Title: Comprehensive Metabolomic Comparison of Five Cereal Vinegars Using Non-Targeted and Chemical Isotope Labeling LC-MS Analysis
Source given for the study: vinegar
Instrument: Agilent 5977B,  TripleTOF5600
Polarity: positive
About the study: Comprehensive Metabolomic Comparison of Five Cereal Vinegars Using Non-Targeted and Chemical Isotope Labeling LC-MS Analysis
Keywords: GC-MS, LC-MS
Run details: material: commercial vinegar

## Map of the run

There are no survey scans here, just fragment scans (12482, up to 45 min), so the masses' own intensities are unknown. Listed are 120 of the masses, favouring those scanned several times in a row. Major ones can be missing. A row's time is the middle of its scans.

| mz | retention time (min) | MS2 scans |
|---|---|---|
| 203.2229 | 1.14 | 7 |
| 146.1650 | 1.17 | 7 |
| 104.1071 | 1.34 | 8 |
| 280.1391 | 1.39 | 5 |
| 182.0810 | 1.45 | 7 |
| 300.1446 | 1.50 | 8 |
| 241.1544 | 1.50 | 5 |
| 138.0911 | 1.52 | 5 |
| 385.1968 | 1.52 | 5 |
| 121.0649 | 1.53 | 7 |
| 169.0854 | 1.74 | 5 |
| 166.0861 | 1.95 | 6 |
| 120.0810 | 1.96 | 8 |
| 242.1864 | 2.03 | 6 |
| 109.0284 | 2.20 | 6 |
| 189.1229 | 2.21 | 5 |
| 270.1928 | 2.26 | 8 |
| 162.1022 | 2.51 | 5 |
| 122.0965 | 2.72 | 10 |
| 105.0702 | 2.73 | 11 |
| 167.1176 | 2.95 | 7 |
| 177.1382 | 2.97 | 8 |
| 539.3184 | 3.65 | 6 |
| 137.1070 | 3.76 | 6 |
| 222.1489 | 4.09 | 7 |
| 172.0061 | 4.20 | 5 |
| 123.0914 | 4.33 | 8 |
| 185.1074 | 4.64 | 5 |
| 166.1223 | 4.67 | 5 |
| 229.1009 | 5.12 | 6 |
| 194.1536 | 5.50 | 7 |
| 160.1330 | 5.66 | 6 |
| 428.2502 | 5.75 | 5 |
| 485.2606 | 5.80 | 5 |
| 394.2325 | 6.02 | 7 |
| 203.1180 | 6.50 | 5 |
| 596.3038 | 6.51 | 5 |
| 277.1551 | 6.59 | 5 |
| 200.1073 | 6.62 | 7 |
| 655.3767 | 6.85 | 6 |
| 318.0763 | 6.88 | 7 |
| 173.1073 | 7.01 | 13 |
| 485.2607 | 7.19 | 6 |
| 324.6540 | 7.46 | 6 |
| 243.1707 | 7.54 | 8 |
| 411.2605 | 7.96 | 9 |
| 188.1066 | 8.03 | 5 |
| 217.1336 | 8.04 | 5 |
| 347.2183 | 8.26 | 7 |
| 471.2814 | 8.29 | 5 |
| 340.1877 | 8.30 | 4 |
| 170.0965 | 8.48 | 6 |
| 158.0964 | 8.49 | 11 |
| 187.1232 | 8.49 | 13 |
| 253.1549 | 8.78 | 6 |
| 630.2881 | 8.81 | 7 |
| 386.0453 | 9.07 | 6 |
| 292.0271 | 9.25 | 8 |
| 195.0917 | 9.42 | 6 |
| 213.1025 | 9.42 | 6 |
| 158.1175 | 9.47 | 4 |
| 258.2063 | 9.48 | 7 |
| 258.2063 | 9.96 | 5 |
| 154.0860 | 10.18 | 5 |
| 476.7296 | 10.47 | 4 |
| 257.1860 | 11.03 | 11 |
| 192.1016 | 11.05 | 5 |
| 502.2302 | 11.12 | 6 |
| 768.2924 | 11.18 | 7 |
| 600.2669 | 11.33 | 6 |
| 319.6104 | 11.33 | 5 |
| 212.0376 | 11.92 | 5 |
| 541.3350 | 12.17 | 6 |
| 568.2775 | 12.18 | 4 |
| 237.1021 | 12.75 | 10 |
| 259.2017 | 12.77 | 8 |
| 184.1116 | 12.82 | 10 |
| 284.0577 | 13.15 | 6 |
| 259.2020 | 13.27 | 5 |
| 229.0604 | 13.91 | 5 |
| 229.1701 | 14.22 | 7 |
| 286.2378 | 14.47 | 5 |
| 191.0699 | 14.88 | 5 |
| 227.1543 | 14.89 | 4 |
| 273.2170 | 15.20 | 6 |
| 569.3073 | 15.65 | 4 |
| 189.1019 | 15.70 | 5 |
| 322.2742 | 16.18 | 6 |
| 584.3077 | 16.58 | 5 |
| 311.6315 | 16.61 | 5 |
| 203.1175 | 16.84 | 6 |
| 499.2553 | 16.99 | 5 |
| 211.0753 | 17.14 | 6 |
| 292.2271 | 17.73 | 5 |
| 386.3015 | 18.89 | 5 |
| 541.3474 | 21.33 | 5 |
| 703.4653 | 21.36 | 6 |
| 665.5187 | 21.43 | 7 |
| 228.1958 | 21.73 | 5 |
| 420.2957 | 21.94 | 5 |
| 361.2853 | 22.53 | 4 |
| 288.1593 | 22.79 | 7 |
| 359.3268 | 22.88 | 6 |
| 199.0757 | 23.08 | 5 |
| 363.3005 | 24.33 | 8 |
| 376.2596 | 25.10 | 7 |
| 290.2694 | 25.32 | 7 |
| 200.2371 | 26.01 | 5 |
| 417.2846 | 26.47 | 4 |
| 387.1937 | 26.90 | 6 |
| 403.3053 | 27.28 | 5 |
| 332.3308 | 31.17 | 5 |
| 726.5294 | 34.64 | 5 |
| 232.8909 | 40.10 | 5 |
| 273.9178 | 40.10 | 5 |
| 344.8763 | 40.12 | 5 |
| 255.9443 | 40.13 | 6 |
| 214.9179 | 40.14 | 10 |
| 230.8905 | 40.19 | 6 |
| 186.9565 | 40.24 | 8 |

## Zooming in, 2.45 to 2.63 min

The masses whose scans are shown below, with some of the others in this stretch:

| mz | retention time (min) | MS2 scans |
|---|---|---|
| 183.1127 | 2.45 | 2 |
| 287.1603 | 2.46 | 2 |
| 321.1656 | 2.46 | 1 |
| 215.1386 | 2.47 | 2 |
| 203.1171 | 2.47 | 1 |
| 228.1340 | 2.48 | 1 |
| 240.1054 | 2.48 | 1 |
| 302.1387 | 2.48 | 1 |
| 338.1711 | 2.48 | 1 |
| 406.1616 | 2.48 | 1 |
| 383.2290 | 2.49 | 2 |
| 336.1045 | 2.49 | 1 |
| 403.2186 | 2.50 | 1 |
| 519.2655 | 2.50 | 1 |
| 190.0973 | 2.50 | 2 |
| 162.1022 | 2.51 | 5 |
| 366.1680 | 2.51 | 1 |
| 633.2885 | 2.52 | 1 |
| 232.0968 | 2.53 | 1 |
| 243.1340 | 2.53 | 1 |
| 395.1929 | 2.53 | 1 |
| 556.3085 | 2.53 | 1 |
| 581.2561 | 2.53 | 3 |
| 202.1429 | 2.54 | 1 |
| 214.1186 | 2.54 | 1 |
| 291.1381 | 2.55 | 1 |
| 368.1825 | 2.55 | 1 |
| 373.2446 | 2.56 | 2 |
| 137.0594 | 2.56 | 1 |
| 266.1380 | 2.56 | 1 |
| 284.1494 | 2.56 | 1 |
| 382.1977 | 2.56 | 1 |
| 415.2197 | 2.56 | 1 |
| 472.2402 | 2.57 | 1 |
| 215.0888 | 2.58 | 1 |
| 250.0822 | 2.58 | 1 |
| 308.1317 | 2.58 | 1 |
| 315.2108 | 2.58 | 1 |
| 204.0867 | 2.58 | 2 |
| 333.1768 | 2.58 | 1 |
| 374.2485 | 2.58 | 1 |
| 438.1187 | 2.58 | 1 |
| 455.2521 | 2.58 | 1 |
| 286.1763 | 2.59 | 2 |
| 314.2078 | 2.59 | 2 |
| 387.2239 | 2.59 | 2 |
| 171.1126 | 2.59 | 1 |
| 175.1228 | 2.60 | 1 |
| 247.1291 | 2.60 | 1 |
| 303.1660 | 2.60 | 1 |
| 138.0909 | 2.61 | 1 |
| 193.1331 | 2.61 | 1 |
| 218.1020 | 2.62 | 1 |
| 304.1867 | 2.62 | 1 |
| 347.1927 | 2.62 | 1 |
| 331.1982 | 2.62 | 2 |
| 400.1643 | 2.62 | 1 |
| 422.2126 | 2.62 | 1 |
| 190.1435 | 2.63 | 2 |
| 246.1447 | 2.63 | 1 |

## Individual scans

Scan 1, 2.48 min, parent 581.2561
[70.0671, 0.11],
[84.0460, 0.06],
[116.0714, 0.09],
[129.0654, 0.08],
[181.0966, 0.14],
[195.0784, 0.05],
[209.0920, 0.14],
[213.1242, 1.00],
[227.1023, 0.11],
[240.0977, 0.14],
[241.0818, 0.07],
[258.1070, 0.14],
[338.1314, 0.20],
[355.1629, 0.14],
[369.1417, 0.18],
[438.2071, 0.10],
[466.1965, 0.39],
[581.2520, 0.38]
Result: Likely formula C25H36N6O10 ([M+H]+, ion C25H37N6O10+). A better scan would help confirm this.
Peaks: 116.0714 C5H10NO2+; 129.0654 C5H9N2O2+; 209.0920 C10H13N2O3+; 213.1242 C10H17N2O3+; 227.1023 C10H15N2O4+; 240.0977 C10H14N3O4+; 241.0818 C10H13N2O5+; 338.1314 C10H20N5O8+; 369.1417 C15H21N4O7+; 438.2071 C17H32N3O10+ (C8H5N3 lost); 466.1965 C20H28N5O8+ (C5H9NO2 lost); 581.2520 C25H37N6O10+ precursor

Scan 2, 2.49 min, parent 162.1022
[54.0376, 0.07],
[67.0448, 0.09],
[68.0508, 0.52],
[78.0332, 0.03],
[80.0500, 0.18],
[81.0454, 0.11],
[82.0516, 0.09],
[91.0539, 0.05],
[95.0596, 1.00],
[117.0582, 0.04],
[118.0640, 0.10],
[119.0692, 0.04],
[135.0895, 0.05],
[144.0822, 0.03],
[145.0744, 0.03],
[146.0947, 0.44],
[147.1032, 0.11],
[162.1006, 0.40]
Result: Ion formula C9H12N3+; adduct and structure open. Possibly formed in the source.
Peaks: 80.0500 C5H6N+ (C4H6N2 lost); 81.0454 C4H5N2+ (C5H7N lost); 91.0539 C7H7+ (C2H5N3 lost); 95.0596 C5H7N2+ (C4H5N lost)

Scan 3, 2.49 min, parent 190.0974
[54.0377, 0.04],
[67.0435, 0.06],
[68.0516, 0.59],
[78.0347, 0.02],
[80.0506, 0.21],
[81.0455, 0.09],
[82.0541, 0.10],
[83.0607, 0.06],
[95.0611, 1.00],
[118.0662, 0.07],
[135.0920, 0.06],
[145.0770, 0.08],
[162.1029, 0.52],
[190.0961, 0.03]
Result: Likely formula C10H11N3O ([M+H]+, ion C10H12N3O+).
Peaks: 80.0506 C5H6N+ (C5H6N2O lost); 81.0455 C4H5N2+ (C6H7NO lost); 83.0607 C4H7N2+ (C6H5NO lost); 95.0611 C5H7N2+ (C5H5NO lost); 118.0662 C8H8N+ (C2H4N2O lost); 135.0920 C8H11N2+ (C2HNO lost); 145.0770 C9H9N2+ (CH3NO lost); 162.1029 C9H12N3+ (CO lost); 190.0961 C10H12N3O+ precursor
Chance of each structure for C10H11N3O [M+H]+: 6% O=Cc1ccn(CCc2cnc[nH]2)c1 (in silico); 5% O=Cc1cccn1CCc1cnc[nH]1 (in silico); 89% something else

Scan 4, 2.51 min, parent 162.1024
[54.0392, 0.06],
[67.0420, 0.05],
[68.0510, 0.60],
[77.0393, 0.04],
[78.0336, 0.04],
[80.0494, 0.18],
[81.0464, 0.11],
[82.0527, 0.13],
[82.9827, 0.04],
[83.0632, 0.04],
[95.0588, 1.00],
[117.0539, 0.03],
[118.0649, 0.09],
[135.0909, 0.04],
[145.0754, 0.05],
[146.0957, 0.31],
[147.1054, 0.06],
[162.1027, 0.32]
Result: Ion formula C9H12N3+; adduct and structure open. Possibly formed in the source. Some main peaks are unassigned, so the spectrum may be mixed.

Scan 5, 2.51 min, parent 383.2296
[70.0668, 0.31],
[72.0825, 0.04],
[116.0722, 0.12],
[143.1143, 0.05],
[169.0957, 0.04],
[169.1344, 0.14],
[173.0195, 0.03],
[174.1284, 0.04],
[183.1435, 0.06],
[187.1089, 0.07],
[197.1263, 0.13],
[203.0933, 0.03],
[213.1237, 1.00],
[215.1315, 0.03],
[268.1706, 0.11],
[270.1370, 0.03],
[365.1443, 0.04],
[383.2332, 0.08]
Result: Likely formula C18H30N4O5 ([M+H]+, ion C18H31N4O5+). Class: Polypeptides.
Peaks: 169.1344 C9H17N2O+; 187.1089 C8H15N2O3+ (C10H16N2O2 lost); 197.1263 C5H17N4O4+ (C13H14O lost); 213.1237 C10H17N2O3+ (C8H14N2O2 lost); 268.1706 C16H20N4+•; 383.2332 C18H31N4O5+ precursor
Chance of each structure for C18H30N4O5 [M+H]+: 8% Ala-Val-Pro-Pro, CC(N)C(=O)NC(C(=O)N1CCCC1C(=O)N1CCCC1C(=O)O)C(C)C; 4% CC(NC(=O)C(N)C(C)C)C(=O)N1CCCC1C(=O)N1CCCC1C(=O)O (in silico); 3% CC(NC(=O)C(NC(=O)C1CCCN1)C(C)C)C(=O)N1CCCC1C(=O)O (in silico); 85% something else

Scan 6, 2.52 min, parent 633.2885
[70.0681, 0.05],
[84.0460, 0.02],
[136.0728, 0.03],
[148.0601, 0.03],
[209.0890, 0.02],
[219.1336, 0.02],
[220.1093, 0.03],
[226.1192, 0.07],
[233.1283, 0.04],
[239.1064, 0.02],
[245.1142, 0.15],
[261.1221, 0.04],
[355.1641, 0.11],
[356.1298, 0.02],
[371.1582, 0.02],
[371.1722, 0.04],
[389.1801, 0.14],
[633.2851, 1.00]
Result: Best ion formula, uncertain: C29H41N6O10+.
Peaks: 136.0728 C3H10N3O3+; 148.0601 C5H10NO4+; 209.0890 C5H13N4O5+; 219.1336 C9H19N2O4+; 220.1093 C11H14N3O2+; 226.1192 C10H16N3O3+; 233.1283 C13H17N2O2+; 239.1064 C16H15O2+; 356.1298 C11H22N3O10+; 371.1582 C15H23N4O7+; 633.2851 C29H41N6O10+ precursor
Chance of each structure for C29H40N6O10 [M+H]+: 13% NC(=O)CCC(N)C(=O)N1CCCC1C(=O)NC(Cc1ccc(O)cc1)C(=O)N1CCCC1C(=O)NC(CCC(=O)O)C(=O)O (in silico); 87% something else

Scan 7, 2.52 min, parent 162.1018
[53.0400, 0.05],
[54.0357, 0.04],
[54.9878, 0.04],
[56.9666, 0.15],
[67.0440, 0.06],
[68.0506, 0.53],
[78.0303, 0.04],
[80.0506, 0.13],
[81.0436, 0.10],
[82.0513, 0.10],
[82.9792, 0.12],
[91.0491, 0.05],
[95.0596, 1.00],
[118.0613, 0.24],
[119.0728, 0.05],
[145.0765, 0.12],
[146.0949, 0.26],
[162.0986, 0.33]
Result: Ion formula C9H12N3+; adduct and structure open. Possibly formed in the source.
Peaks: 68.0506 C4H6N+ (C5H6N2 lost); 80.0506 C5H6N+ (C4H6N2 lost); 95.0596 C5H7N2+ (C4H5N lost); 145.0765 C9H9N2+ (NH3 lost)

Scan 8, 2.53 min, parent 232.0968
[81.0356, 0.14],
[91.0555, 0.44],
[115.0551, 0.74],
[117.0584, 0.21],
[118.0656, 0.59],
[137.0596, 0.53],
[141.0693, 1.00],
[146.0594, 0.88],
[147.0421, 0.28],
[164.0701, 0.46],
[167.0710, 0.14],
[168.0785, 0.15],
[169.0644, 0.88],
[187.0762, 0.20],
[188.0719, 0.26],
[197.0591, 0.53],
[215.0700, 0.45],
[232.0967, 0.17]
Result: Ion formula C13H14NO3+; adduct and structure open. Class: Tetrahydroisoquinolines.
Peaks: 91.0555 C7H7+ (C6H7NO3 lost); 115.0551 C9H7+ (C4H7NO3 lost); 118.0656 C8H8N+ (C5H6O3 lost); 137.0596 C8H9O2+ (C5H5NO lost); 141.0693 C11H9+ (C2H5NO3 lost); 146.0594 C9H8NO+ (C4H6O2 lost); 164.0701 C9H10NO2+ (C4H4O lost); 167.0710 C9H11O3+ (C4H3N lost); 168.0785 C9H12O3+•; 169.0644 C12H9O+ (CH5NO2 lost); 187.0762 C12H11O2+ (CH3NO lost); 188.0719 C11H10NO2+ (C2H4O lost); 197.0591 C13H9O2+ (H2O + NH3 lost); 215.0700 C13H11O3+ (NH3 lost); 232.0967 C13H14NO3+ precursor

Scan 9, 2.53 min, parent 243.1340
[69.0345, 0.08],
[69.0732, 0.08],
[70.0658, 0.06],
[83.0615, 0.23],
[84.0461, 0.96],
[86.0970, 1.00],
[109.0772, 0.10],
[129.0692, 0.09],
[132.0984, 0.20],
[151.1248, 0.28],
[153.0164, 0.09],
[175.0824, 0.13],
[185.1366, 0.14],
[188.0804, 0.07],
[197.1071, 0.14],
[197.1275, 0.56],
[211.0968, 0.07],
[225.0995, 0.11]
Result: Low-mass fragments fit 109.0772 C6H9N2+, 86.0970 C5H12N+, 83.0615 C4H7N2+, 70.0658 C4H8N+, 69.0345 C4H5O+.

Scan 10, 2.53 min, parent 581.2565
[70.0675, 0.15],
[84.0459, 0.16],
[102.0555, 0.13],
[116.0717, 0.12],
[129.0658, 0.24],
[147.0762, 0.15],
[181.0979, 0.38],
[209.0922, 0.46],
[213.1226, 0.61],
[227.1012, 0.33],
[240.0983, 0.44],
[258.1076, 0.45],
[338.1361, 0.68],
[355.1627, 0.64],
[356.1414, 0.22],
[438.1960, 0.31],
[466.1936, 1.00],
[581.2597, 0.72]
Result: Likely formula C25H36N6O10 ([M+H]+, ion C25H37N6O10+). Class: Polypeptides.
Peaks: 102.0555 C4H8NO2+; 116.0717 C5H10NO2+; 129.0658 C5H9N2O2+; 147.0762 C5H11N2O3+; 181.0979 C9H13N2O2+; 209.0922 C10H13N2O3+; 240.0983 C10H14N3O4+; 338.1361 C15H20N3O6+; 438.1960 C16H30N4O10+•; 466.1936 C20H28N5O8+ (C5H9NO2 lost); 581.2597 C25H37N6O10+ precursor

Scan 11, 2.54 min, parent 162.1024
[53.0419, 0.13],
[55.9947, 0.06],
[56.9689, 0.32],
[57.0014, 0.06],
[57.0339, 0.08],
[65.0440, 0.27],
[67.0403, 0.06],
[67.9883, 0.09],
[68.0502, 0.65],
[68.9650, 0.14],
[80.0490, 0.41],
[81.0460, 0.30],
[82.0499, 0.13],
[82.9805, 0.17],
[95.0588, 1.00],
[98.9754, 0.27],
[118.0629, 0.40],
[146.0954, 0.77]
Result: Ion formula C9H12N3+; adduct and structure open. Possibly formed in the source. Some main peaks are unassigned, so the spectrum may be mixed.

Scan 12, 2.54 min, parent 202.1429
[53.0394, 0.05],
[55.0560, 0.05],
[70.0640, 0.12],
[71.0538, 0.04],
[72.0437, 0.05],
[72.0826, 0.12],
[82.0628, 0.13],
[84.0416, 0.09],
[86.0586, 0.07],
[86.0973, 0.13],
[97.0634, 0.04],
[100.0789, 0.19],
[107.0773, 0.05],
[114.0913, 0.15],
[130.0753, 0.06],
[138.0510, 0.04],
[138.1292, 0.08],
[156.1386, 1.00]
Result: Best ion formula, uncertain: C10H20NO3+. This spectrum alone may not be enough to confirm it.
Peaks: 53.0394 C4H5+ (C6H15NO3 lost); 72.0437 C3H6NO+ (C7H14O2 lost); 86.0973 C5H12N+ (C5H8O3 lost); 114.0913 C6H12NO+ (C4H8O2 lost); 138.1292 C9H16N+ (CH2O2 + H2O lost); 156.1386 C9H18NO+ (CH2O2 lost)
Chance of each structure for C10H19NO3 [M+H]+: 11% CC(=O)C(C)NC(CC(C)C)C(=O)O (in silico); 4% 4-methyl-2-(2-oxobutylamino)pentanoic acid, CCC(=O)CNC(CC(C)C)C(=O)O; 85% something else

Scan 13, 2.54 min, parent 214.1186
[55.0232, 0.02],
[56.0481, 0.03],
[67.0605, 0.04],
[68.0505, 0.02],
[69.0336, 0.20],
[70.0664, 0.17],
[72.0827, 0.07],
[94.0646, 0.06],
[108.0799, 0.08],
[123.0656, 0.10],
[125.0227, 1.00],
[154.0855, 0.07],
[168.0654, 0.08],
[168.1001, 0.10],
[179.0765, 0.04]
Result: Best ion formula, uncertain: C9H16N3O3+.
Peaks: 69.0336 C4H5O+ (C5H11N3O2 lost); 70.0664 C4H8N+ (C5H8N2O3 lost); 94.0646 C6H8N+ (C3H8N2O3 lost); 108.0799 C7H10N+ (C2H6N2O3 lost); 168.0654 C8H10NO3+ (CH6N2 lost)

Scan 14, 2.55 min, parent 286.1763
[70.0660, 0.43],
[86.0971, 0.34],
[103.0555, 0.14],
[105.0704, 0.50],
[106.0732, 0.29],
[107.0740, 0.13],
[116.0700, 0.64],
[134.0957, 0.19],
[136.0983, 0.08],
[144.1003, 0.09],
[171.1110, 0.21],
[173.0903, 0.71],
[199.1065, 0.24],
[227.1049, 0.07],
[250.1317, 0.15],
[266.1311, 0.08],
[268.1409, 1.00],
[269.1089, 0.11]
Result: Likely formula C13H23N3O4 ([M+H]+, ion C13H24N3O4+).
Peaks: 70.0660 C4H8N+; 86.0971 C5H12N+; 103.0555 C8H7+; 105.0704 C8H9+ (C5H15N3O4 lost); 116.0700 C5H10NO2+ (C8H14N2O2 lost); 134.0957 C9H12N+ (C4H12N2O4 lost); 136.0983 C5H14NO3+ (C8H10N2O lost); 227.1049 C10H15N2O4+ (C3H9N lost); 250.1317 C13H18N2O3+•; 268.1409 C13H20N2O4+•
Chance of each structure for C13H23N3O4 [M+H]+: 20% CC(C)CC(N)C(=O)NCC(=O)N1CCCC1C(=O)O; 13% Ile-Gly-Pro, CCC(C)C(N)C(=O)NCC(=O)N1CCCC1C(=O)O; 6% Gly-Leu-Pro, CC(C)CC(NC(=O)CN)C(=O)N1CCCC1C(=O)O; 5% Leu-Pro-Gly, CC(C)CC(N)C(=O)N1CCCC1C(=O)NCC(=O)O; 5% Gly-Ile-Pro, CCC(C)C(NC(=O)CN)C(=O)N1CCCC1C(=O)O; 51% something else

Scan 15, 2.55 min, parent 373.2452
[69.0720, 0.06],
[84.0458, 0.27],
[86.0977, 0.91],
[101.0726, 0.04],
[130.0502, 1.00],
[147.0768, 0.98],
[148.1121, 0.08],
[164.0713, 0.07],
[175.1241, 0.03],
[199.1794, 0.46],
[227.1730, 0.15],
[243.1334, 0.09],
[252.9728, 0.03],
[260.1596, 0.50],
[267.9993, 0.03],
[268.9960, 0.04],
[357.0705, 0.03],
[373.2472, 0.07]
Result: Likely formula C17H32N4O5 ([M+H]+, ion C17H33N4O5+). Class: Polypeptides.
Peaks: 84.0458 C4H6NO+; 86.0977 C5H12N+; 130.0502 C5H8NO3+; 147.0768 C5H11N2O3+; 148.1121 C10H14N+; 164.0713 C9H10NO2+; 243.1334 C11H19N2O4+ (C6H14N2O lost); 260.1596 C11H22N3O4+ (C6H11NO lost); 373.2472 C17H33N4O5+ precursor
Chance of each structure for C17H32N4O5 [M+H]+: 12% Leu-Leu-Gln, CC(C)CC(N)C(=O)NC(CC(C)C)C(=O)NC(CCC(N)=O)C(=O)O; 9% Ile-Ile-Gln, CCC(C)C(N)C(=O)NC(C(=O)NC(CCC(N)=O)C(=O)O)C(C)CC; 8% Leu-Ile-Gln, CCC(C)C(NC(=O)C(N)CC(C)C)C(=O)NC(CCC(N)=O)C(=O)O; 7% Ile-Leu-Gln, CCC(C)C(N)C(=O)NC(CC(C)C)C(=O)NC(CCC(N)=O)C(=O)O; 64% something else

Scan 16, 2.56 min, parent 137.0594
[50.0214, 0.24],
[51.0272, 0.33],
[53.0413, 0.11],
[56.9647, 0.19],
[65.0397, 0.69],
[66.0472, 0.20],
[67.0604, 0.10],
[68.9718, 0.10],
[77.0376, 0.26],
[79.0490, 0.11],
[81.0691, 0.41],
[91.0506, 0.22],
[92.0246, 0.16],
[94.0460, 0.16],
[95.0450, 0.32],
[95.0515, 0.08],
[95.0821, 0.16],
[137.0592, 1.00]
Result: Likely formula C8H8O2 ([M+H]+, ion C8H9O2+).

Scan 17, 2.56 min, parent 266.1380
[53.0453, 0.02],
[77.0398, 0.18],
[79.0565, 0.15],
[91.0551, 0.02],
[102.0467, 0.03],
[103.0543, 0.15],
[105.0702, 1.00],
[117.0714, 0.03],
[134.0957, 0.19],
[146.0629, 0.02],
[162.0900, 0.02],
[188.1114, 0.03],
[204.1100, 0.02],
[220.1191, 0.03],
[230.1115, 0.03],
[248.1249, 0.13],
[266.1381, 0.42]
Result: Ion formula C14H20NO4+; adduct and structure open.
Peaks: 77.0398 C6H5+ (C8H15NO4 lost); 103.0543 C8H7+ (C6H13NO4 lost); 105.0702 C8H9+ (C6H11NO4 lost); 134.0957 C9H12N+ (C5H8O4 lost); 266.1381 C14H20NO4+ precursor

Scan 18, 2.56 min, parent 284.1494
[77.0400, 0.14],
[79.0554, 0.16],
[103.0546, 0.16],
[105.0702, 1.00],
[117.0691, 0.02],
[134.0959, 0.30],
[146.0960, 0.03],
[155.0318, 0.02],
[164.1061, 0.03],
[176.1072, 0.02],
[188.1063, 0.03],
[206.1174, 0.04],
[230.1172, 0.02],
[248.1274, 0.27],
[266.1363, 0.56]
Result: Likely formula C14H21NO5 ([M+H]+, ion C14H22NO5+).
Peaks: 79.0554 C6H7+; 103.0546 C8H7+ (C6H15NO5 lost); 105.0702 C8H9+ (C6H13NO5 lost); 134.0959 C9H12N+ (C5H10O5 lost); 206.1174 C12H16NO2+ (C2H6O3 lost); 248.1274 C14H18NO3+ (2 H2O lost)

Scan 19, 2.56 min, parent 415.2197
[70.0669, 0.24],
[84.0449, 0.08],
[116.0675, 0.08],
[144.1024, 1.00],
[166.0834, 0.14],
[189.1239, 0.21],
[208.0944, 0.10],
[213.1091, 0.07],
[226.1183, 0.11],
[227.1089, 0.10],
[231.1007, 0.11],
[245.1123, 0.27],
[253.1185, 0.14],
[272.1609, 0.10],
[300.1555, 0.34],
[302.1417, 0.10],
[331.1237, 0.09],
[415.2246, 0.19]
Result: Low-mass fragments fit 84.0449 C4H6NO+. Formula candidates: C18H31N4O7+, score 0.14.

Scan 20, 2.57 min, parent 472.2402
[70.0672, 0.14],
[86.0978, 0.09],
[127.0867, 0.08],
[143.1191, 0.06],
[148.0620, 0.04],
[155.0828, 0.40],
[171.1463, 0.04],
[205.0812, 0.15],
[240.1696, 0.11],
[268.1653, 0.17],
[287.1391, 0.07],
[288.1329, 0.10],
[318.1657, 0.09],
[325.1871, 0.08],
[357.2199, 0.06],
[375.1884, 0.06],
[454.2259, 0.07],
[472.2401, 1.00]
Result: Low-mass fragments fit 143.1191 C7H15N2O+, 86.0978 C5H12N+.

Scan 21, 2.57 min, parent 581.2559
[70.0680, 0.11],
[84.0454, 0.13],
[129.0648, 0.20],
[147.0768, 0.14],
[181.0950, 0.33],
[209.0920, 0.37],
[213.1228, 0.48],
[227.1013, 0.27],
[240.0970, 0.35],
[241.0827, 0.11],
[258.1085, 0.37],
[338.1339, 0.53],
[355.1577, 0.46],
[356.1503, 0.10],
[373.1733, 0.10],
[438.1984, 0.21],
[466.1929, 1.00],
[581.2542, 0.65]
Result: Likely formula C25H36N6O10 ([M+H]+, ion C25H37N6O10+). Class: Polypeptides.
Peaks: 84.0454 C4H6NO+; 147.0768 C5H11N2O3+; 209.0920 C10H13N2O3+; 258.1085 C10H16N3O5+; 356.1503 C20H22NO5+; 373.1733 C15H25N4O7+; 438.1984 C19H28N5O7+ (C6H9NO3 lost); 466.1929 C20H28N5O8+ (C5H9NO2 lost); 581.2542 C25H37N6O10+ precursor

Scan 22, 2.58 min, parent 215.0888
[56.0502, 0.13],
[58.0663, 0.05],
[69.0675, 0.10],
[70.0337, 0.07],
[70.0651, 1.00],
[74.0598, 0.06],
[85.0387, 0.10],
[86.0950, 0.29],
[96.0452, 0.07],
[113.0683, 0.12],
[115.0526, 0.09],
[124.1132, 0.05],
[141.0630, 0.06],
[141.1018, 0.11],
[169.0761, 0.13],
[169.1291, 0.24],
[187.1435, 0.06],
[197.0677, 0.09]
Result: Low-mass fragments fit 74.0598 C3H8NO+, 70.0651 C4H8N+.

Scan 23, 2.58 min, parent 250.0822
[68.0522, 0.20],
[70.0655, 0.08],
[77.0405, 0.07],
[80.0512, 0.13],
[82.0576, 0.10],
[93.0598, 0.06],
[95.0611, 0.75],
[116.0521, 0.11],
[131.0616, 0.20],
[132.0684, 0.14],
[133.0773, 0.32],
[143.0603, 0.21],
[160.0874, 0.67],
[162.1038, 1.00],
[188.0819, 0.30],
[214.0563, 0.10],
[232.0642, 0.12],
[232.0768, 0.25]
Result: Best ion formula, uncertain: C11H12N3O4+.
Peaks: 70.0655 C4H8N+ (C7H4N2O4 lost); 95.0611 C5H7N2+ (C6H5NO4 lost); 131.0616 C8H7N2+ (C3H5NO4 lost); 132.0684 C8H8N2+•; 133.0773 C8H9N2+ (C3H3NO4 lost); 143.0603 C9H7N2+ (C2H5NO4 lost); 160.0874 C9H10N3+ (C2H2O4 lost); 162.1038 C9H12N3+ (C2O4 lost); 188.0819 C10H10N3O+ (CH2O3 lost)

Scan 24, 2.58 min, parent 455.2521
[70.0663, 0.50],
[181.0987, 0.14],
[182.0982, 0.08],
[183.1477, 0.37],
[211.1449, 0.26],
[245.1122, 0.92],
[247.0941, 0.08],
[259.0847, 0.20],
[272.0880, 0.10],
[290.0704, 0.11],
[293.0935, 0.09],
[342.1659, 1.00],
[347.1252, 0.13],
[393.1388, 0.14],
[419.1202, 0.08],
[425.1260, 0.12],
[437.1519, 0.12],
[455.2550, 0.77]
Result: Low-mass fragments fit 70.0663 C4H8N+.

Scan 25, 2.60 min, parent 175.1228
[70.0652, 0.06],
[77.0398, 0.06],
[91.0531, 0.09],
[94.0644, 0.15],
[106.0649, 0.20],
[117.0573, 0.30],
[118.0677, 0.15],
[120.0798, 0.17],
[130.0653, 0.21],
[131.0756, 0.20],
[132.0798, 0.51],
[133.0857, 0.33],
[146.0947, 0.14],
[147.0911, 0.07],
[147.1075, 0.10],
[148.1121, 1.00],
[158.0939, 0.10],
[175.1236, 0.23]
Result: Ion formula C11H15N2+; adduct and structure open. Another ion of the same compound would help confirm this.
Peaks: 70.0652 C4H8N+ (C7H7N lost); 77.0398 C6H5+ (C5H10N2 lost); 94.0644 C6H8N+ (C5H7N lost); 106.0649 C7H8N+ (C4H7N lost); 117.0573 C8H7N+•; 130.0653 C9H8N+ (C2H7N lost); 147.0911 C9H11N2+ (C2H4 lost); 148.1121 C10H14N+ (HCN lost); 175.1236 C11H15N2+ precursor

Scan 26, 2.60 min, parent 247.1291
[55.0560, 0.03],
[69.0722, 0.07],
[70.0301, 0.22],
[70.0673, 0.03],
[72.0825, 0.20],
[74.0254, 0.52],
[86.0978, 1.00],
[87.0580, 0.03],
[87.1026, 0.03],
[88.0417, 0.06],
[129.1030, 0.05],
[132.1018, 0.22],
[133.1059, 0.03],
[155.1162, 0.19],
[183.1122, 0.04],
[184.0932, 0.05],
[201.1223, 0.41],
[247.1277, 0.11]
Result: Ion formula C10H19N2O5+; adduct and structure open. A better scan would help confirm this.

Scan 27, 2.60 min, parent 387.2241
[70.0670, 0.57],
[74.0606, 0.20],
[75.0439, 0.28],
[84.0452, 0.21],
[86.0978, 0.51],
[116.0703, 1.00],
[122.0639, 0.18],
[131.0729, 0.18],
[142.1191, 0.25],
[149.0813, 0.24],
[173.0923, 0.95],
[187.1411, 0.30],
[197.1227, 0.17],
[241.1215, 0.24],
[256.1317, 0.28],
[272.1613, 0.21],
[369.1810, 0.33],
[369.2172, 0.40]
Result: Best ion formula, uncertain: C17H31N4O6+.
Peaks: 74.0606 C3H8NO+; 75.0439 C3H7O2+; 84.0452 C4H6NO+; 86.0978 C5H12N+; 116.0703 C5H10NO2+; 131.0729 C9H9N+•; 149.0813 C6H13O4+; 173.0923 C7H13N2O3+; 272.1613 C12H22N3O4+ (C5H9NO2 lost)

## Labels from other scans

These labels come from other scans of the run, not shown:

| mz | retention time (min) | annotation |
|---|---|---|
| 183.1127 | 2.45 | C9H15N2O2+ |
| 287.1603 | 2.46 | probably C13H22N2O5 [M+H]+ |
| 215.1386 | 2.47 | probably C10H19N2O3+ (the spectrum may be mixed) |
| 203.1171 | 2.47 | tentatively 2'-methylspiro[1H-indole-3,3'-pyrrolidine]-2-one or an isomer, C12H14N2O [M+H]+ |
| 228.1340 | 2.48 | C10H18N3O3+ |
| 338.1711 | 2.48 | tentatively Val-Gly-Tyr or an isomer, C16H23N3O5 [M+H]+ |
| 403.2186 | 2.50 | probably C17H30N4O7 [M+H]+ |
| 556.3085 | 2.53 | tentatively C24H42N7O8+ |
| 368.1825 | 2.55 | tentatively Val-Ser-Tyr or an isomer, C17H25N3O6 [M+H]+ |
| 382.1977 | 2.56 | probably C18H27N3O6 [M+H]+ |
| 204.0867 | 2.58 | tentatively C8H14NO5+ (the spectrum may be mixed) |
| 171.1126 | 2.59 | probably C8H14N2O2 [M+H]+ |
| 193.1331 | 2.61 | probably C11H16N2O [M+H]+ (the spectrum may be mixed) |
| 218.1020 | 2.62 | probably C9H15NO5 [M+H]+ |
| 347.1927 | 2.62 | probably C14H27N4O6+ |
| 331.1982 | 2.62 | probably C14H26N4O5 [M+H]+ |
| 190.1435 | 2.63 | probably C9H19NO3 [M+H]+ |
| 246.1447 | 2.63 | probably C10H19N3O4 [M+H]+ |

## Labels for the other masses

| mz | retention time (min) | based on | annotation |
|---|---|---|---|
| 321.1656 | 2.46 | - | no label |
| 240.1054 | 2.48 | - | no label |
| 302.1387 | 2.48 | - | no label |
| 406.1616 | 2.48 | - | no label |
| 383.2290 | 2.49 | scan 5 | probably C18H30N4O5 [M+H]+ |
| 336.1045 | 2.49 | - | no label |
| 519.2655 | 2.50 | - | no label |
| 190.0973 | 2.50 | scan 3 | probably C10H11N3O [M+H]+ |
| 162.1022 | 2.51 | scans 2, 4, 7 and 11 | probably C9H12N3+ |
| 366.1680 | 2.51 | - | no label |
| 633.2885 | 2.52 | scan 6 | tentatively C29H41N6O10+ |
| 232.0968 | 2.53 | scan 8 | C13H14NO3+ |
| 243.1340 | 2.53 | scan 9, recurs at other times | no label (perhaps background, or a peak's tail) |
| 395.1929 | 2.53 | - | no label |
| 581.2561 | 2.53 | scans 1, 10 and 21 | probably C25H36N6O10 [M+H]+ |
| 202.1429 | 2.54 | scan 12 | tentatively C10H20NO3+ |
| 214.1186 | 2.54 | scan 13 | tentatively C9H16N3O3+ |
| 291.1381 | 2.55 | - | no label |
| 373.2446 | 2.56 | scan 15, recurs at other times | probably C17H32N4O5 [M+H]+ (perhaps background, or a peak's tail) |
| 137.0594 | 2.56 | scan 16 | probably C8H8O2 [M+H]+ |
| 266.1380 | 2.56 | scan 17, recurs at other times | C14H20NO4+ (perhaps background, or a peak's tail) |
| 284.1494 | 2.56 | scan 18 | probably C14H21NO5 [M+H]+ |
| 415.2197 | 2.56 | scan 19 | no label |
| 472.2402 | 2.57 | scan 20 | no label |
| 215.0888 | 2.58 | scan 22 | no label |
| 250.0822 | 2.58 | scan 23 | tentatively C11H12N3O4+ |
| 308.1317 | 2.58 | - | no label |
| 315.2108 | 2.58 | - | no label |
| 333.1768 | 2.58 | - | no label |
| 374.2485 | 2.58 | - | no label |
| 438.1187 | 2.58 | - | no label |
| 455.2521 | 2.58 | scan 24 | no label |
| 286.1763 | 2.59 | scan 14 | probably C13H23N3O4 [M+H]+ |
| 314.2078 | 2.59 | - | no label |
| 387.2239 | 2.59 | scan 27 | tentatively C17H31N4O6+ |
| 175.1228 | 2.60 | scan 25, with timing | probably [M+H-H2O]+ of the molecule that gives 193.1331 (C11H16N2O) |
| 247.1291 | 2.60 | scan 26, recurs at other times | probably C10H19N2O5+ (perhaps background, or a peak's tail) |
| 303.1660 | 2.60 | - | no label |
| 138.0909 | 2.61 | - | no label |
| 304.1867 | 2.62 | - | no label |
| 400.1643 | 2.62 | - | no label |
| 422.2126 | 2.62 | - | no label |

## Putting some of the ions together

- At 2.61 min, 2 masses probably come from one molecule, C11H16N2O: 193.1331 [M+H]+ and 175.1228 [M+H-H2O]+.